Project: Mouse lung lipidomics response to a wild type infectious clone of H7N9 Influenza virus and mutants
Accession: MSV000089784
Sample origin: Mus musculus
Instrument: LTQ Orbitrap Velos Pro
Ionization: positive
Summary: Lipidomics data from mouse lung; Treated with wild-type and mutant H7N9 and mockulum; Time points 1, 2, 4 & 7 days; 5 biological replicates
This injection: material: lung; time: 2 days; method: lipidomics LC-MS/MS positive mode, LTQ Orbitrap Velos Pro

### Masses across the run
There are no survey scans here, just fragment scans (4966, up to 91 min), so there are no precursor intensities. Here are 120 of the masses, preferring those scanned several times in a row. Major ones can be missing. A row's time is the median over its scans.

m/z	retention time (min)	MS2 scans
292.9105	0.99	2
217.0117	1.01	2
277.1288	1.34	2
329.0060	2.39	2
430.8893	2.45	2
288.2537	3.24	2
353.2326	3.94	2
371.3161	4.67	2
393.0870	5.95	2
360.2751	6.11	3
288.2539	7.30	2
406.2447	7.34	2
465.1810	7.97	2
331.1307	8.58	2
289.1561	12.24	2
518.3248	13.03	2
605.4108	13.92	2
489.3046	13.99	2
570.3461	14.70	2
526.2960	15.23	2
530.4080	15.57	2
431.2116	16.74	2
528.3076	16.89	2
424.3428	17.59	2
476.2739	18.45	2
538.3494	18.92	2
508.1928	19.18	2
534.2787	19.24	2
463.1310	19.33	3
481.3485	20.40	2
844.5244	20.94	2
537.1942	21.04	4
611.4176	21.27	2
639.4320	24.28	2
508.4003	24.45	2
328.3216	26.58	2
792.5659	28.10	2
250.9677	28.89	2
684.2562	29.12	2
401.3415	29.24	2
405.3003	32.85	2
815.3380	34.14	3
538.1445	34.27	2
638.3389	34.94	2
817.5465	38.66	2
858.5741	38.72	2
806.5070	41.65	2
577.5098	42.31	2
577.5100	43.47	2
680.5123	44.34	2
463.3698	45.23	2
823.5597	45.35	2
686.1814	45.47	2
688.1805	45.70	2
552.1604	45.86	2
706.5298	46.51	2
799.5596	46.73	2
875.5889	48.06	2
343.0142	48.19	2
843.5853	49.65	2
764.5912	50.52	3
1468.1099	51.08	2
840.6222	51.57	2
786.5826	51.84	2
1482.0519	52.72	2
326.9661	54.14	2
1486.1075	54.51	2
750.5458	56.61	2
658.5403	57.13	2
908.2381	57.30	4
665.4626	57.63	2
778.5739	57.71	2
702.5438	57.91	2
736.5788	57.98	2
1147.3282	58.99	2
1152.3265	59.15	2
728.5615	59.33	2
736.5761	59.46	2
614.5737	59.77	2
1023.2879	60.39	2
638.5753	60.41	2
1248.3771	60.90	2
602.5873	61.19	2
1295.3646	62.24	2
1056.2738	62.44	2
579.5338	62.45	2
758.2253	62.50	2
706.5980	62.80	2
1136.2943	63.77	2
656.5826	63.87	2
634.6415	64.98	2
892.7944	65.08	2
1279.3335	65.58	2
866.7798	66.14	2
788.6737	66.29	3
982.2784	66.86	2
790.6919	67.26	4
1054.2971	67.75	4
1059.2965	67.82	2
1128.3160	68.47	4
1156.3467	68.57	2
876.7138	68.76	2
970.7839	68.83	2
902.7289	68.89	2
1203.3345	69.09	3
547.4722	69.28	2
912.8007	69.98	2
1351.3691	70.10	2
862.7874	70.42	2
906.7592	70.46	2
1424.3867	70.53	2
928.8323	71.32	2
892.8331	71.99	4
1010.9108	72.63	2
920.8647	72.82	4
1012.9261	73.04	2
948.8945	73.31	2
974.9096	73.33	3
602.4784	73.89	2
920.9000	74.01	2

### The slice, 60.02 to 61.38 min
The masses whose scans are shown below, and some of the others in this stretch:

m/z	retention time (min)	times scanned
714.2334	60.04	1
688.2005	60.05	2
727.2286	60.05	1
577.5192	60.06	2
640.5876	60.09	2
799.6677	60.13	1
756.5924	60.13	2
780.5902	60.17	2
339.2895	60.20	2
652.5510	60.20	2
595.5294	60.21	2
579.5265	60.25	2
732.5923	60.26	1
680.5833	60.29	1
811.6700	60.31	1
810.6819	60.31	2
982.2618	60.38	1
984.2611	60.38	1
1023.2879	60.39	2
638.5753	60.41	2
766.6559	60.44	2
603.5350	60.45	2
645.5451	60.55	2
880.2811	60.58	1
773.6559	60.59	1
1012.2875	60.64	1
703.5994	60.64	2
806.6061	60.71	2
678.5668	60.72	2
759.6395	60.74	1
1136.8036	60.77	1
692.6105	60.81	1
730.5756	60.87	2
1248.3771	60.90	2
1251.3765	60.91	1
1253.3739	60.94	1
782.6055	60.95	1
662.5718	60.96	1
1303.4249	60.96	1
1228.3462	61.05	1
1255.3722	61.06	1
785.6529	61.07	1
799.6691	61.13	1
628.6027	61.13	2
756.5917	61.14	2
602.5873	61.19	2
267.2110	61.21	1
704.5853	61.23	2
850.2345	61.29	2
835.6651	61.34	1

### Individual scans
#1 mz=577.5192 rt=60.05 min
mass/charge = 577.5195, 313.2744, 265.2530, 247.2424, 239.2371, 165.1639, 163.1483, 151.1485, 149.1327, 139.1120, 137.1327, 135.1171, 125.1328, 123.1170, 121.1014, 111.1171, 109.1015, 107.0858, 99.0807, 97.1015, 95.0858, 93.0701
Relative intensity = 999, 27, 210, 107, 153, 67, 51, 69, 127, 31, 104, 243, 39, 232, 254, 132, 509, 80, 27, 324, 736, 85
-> The ion is C37H69O4+. Confidence 1.00. Likely class: Glycerolipids.
Assigned peaks:
  m/z 93.0701 C7H9+
  m/z 95.0858 C7H11+
  m/z 97.1015 C7H13+
  m/z 107.0858 C8H11+
  m/z 109.1015 C8H13+
  m/z 111.1171 C8H15+
  m/z 121.1014 C9H13+
  m/z 123.1170 C9H15+
  m/z 125.1328 C9H17+
  m/z 135.1171 C10H15+
  m/z 137.1327 C10H17+
  m/z 139.1120 C9H15O+
  m/z 149.1327 C11H17+
  m/z 151.1485 C11H19+
  m/z 163.1483 C12H19+
  m/z 165.1639 C12H21+
  m/z 239.2371 C16H31O+
  m/z 247.2424 C18H31+
  m/z 265.2530 C18H33O+
  m/z 577.5195 precursor

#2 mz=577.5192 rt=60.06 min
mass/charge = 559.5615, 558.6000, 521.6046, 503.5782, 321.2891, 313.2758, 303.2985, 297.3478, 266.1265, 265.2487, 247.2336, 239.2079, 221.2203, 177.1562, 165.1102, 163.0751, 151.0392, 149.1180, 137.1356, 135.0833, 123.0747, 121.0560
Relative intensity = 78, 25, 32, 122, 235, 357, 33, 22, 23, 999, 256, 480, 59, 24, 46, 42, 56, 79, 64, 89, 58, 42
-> Best ion formula, uncertain: C37H69O4+.

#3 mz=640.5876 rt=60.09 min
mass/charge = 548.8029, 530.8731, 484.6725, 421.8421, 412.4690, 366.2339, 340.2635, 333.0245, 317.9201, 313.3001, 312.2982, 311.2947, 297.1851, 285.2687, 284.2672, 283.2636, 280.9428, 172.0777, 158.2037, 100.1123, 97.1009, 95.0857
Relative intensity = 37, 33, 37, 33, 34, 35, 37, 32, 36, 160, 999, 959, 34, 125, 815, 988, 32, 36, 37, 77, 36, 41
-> The ion is C39H78NO5+.

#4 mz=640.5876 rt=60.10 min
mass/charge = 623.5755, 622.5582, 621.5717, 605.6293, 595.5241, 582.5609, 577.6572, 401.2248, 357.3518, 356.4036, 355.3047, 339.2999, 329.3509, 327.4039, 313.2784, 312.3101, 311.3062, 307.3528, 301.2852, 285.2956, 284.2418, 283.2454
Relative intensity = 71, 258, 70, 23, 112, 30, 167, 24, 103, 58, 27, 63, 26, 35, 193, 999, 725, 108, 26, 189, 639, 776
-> Best ion formula, uncertain: C39H78NO5+. Some main peaks are unassigned, so the spectrum may be mixed.

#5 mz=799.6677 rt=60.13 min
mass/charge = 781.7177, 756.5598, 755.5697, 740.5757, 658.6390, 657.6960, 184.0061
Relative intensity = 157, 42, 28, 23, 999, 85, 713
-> C46H92N2O6P+; most likely C46H91N2O6P as [M+H]+. No structure assigned. A better scan would help confirm this. Confidence 0.73.

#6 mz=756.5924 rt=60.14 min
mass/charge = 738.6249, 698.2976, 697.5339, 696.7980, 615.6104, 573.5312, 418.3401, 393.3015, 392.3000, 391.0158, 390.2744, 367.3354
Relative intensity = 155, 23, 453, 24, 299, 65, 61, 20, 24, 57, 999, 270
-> The ion is C43H83NO7P+. A better scan would help confirm this.

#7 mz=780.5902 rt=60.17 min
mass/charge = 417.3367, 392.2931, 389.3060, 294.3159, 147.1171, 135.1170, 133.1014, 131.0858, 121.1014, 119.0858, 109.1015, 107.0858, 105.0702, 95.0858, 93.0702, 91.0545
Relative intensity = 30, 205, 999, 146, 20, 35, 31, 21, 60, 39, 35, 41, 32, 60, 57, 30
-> The ion is C45H83NO7P+. Confidence 1.00. Likely class: Glycerophospholipids.
Assigned peaks:
  m/z 93.0702 C7H9+
  m/z 95.0858 C7H11+
  m/z 107.0858 C8H11+
  m/z 121.1014 C9H13+
  m/z 294.3159 C20H40N+
  m/z 389.3060 C25H41O3+
  m/z 392.2931 C20H43NO4P+

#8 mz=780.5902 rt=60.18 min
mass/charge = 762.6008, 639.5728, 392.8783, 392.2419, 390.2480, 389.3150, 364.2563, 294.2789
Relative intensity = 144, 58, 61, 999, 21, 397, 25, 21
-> The ion is C45H83NO7P+. A better scan would help confirm this.

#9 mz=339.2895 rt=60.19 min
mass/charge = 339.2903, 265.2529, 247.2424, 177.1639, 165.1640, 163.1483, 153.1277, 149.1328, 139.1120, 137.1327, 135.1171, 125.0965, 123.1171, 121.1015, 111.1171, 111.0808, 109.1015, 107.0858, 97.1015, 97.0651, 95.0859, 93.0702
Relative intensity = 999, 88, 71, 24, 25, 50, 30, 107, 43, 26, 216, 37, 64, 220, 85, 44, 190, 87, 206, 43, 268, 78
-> The ion is C21H39O3+. Confidence 1.00.
Assigned peaks:
  m/z 93.0702 C7H9+
  m/z 95.0859 C7H11+
  m/z 97.0651 C6H9O+
  m/z 97.1015 C7H13+
  m/z 107.0858 C8H11+
  m/z 109.1015 C8H13+
  m/z 111.0808 C7H11O+
  m/z 111.1171 C8H15+
  m/z 121.1015 C9H13+
  m/z 123.1171 C9H15+
  m/z 125.0965 C8H13O+
  m/z 135.1171 C10H15+
  m/z 137.1327 C10H17+
  m/z 139.1120 C9H15O+
  m/z 149.1328 C11H17+
  m/z 153.1277 C10H17O+
  m/z 163.1483 C12H19+
  m/z 165.1640 C12H21+
  m/z 177.1639 C13H21+
  m/z 247.2424 C18H31+ (loss of C3H8O3)
  m/z 265.2529 C18H33O+ (loss of C3H6O2)
  m/z 339.2903 precursor

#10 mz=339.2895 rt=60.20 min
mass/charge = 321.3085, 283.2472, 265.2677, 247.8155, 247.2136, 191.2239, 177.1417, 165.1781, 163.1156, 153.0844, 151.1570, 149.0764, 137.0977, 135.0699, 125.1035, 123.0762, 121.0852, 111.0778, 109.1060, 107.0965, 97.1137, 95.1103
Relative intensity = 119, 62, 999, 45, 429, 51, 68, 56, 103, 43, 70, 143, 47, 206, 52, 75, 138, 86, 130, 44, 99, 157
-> The ion is C21H39O3+. A better scan would help confirm this. Some main peaks are unassigned, so the spectrum may be mixed.

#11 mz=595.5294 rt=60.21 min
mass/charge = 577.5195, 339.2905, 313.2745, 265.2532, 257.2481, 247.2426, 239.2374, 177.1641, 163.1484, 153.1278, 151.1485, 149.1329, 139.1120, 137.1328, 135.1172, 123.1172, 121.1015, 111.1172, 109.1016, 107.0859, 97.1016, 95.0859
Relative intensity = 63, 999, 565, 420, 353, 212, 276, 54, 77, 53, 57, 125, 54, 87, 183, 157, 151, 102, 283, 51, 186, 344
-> C37H71O5+; most likely C37H70O5 as [M+H]+. No structure assigned. Confidence 1.00.
Assigned peaks:
  m/z 95.0859 C7H11+
  m/z 97.1016 C7H13+
  m/z 107.0859 C8H11+
  m/z 109.1016 C8H13+
  m/z 111.1172 C8H15+
  m/z 121.1015 C9H13+
  m/z 123.1172 C9H15+
  m/z 135.1172 C10H15+
  m/z 137.1328 C10H17+
  m/z 139.1120 C9H15O+
  m/z 149.1329 C11H17+
  m/z 151.1485 C11H19+
  m/z 153.1278 C10H17O+
  m/z 163.1484 C12H19+
  m/z 177.1641 C13H21+
  m/z 239.2374 C16H31O+
  m/z 247.2426 C18H31+
  m/z 257.2481 C16H33O2+
  m/z 265.2532 C18H33O+
  m/z 313.2745 C19H37O3+
  m/z 339.2905 C21H39O3+
  m/z 577.5195 C37H69O4+ (loss of H2O)

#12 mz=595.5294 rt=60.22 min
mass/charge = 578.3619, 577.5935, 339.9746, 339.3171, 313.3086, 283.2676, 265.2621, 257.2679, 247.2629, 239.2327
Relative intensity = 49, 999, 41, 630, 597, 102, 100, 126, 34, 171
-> The ion is C37H71O5+. A better scan would help confirm this. Some main peaks are unassigned, so the spectrum may be mixed.

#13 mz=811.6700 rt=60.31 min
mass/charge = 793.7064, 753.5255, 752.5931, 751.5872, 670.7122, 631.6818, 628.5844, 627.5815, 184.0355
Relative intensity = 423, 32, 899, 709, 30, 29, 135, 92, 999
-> Best ion formula, uncertain: C47H92N2O6P+.

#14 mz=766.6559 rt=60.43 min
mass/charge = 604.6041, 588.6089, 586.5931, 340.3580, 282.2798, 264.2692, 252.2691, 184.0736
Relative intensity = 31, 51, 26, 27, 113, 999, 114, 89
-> C46H88NO7+; most likely C46H89NO8 as [M+H-H2O]+. No structure assigned. Confidence 0.99.
Assigned peaks:
  m/z 252.2691 C17H34N+
  m/z 264.2692 C18H34N+
  m/z 282.2798 C18H36NO+
  m/z 588.6089 C40H78NO+

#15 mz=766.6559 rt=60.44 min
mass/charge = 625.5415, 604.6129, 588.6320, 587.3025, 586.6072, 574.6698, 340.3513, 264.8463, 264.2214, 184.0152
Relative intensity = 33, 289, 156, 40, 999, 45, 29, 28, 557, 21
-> The ion is C46H88NO7+. A better scan would help confirm this.

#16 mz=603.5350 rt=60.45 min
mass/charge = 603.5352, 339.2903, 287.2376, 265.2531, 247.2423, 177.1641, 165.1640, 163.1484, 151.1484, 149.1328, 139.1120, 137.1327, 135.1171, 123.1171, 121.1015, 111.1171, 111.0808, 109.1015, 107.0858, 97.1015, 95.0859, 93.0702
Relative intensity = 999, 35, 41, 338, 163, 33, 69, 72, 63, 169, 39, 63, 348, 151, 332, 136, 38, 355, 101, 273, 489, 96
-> The ion is C39H71O4+. Confidence 1.00.
Assigned peaks:
  m/z 93.0702 C7H9+
  m/z 95.0859 C7H11+
  m/z 97.1015 C7H13+
  m/z 107.0858 C8H11+
  m/z 109.1015 C8H13+
  m/z 111.0808 C7H11O+
  m/z 111.1171 C8H15+
  m/z 121.1015 C9H13+
  m/z 123.1171 C9H15+
  m/z 135.1171 C10H15+
  m/z 137.1327 C10H17+
  m/z 139.1120 C9H15O+
  m/z 149.1328 C11H17+
  m/z 151.1484 C11H19+
  m/z 163.1484 C12H19+
  m/z 165.1640 C12H21+
  m/z 177.1641 C13H21+
  m/z 247.2423 C18H31+
  m/z 265.2531 C18H33O+
  m/z 287.2376 C20H31O+
  m/z 339.2903 C21H39O3+
  m/z 603.5352 precursor

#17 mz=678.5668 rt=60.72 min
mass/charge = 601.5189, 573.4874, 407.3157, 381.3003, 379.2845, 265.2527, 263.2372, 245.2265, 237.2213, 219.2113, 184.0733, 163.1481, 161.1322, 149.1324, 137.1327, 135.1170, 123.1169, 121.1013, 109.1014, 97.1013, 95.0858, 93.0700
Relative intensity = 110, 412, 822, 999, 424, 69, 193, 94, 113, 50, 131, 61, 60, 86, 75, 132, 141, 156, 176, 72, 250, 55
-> C41H76NO6+; most likely C41H72O6 as [M+NH4]+. No structure assigned. Confidence 0.98. Likely class: Glycerolipids.
Assigned peaks:
  m/z 93.0700 C7H9+
  m/z 95.0858 C7H11+
  m/z 97.1013 C7H13+
  m/z 109.1014 C8H13+
  m/z 121.1013 C9H13+
  m/z 123.1169 C9H15+
  m/z 135.1170 C10H15+
  m/z 137.1327 C10H17+
  m/z 149.1324 C11H17+
  m/z 161.1322 C12H17+
  m/z 163.1481 C12H19+
  m/z 219.2113 C16H27+
  m/z 237.2213 C16H29O+
  m/z 245.2265 C18H29+
  m/z 263.2372 C18H31O+
  m/z 265.2527 C18H33O+
  m/z 379.2845 C23H39O4+
  m/z 381.3003 C23H41O4+
  m/z 407.3157 C25H43O4+
  m/z 573.4874 C37H65O4+
  m/z 601.5189 C39H69O4+ (loss of C2H7NO2)

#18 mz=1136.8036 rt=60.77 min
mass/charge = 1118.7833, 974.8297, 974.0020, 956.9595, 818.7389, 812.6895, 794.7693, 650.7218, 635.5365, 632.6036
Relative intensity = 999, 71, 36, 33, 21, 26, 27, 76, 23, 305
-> Best ion formula, uncertain: C60H114NO18+.

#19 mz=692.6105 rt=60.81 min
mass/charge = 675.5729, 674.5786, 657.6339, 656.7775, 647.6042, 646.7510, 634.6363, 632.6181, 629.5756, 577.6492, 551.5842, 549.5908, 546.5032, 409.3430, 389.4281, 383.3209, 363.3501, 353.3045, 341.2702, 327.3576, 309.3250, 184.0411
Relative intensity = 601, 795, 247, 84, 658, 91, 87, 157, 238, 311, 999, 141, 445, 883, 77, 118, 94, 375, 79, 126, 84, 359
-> Likely inorganic or metal-containing ion. Confidence 0.65.

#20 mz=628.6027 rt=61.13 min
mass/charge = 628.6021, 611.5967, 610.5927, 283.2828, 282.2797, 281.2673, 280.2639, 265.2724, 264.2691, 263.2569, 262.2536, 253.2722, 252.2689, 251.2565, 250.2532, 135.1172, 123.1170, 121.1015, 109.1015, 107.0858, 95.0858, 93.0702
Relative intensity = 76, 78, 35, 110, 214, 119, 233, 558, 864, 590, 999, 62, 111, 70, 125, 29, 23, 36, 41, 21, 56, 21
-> ceramide; Cer 42:3;O2; C42H79NO3; [M+H-H2O]+.
Assigned peaks:
  m/z 95.0858 C7H11+
  m/z 109.1015 C8H13+
  m/z 250.2532 C17H32N+
  m/z 252.2689 C17H34N+
  m/z 262.2536 C18H32N+
  m/z 264.2691 C18H34N+
  m/z 280.2639 C18H34NO+
  m/z 282.2797 C18H36NO+
  m/z 628.6021 precursor

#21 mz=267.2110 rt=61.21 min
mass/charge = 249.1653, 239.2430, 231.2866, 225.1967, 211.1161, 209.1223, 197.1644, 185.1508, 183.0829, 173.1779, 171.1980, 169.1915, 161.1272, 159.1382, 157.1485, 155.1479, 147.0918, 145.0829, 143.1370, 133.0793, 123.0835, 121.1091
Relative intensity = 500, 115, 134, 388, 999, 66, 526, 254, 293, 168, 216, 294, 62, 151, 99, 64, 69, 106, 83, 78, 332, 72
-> The ion is C20H27+. A better scan would help confirm this. Some main peaks are unassigned, so the spectrum may be mixed.

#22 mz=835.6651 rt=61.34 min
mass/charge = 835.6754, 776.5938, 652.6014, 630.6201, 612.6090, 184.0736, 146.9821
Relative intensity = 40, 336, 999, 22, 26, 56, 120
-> Lipid SM 42:2;O2 (C47H93N2O6P, [M+Na]+); chains and positions are not fixed. Confidence 0.94.
Assigned peaks:
  m/z 146.9821 C2H5NaO4P+
  m/z 776.5938 C44H84NNaO6P+ (loss of C3H9N)
  m/z 835.6754 precursor

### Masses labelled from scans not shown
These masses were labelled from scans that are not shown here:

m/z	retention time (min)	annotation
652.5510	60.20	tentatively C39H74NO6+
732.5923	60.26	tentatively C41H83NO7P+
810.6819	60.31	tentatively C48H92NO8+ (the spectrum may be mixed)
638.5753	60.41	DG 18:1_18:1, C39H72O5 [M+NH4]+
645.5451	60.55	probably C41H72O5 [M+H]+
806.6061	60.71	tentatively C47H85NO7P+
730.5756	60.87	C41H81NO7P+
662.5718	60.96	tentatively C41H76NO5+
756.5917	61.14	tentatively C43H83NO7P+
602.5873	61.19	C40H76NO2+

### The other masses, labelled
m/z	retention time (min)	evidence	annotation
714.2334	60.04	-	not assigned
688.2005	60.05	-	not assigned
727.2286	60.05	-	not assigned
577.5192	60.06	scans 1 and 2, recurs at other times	C37H69O4+ (perhaps background, or a peak's tail)
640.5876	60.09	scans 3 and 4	probably C39H78NO5+
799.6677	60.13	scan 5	probably C46H91N2O6P [M+H]+
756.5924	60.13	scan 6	probably C43H83NO7P+
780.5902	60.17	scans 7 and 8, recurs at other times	C45H83NO7P+ (perhaps background, or a peak's tail)
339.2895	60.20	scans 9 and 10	C21H39O3+
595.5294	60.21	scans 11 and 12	probably C37H70O5 [M+H]+
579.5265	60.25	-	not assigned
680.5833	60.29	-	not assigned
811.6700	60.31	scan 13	tentatively C47H92N2O6P+
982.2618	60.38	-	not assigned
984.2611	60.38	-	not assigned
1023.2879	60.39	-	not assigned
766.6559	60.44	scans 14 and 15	probably C46H89NO8 [M+H-H2O]+
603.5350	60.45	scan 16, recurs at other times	C39H71O4+ (perhaps background, or a peak's tail)
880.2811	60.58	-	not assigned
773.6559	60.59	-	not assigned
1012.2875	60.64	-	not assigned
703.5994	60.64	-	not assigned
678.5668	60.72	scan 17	probably C41H72O6 [M+NH4]+
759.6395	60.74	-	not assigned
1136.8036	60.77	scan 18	tentatively C60H114NO18+
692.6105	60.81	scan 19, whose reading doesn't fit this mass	not assigned
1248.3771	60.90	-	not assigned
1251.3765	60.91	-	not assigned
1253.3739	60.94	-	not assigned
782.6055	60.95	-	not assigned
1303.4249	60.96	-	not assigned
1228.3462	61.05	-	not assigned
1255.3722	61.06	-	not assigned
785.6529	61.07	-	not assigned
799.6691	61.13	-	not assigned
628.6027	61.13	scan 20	Cer 42:3;O2, C42H79NO3 [M+H-H2O]+
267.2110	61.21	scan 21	probably C20H27+ (the spectrum may be mixed)
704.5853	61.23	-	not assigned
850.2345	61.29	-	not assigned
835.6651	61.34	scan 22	SM 42:2;O2, C47H93N2O6P [M+Na]+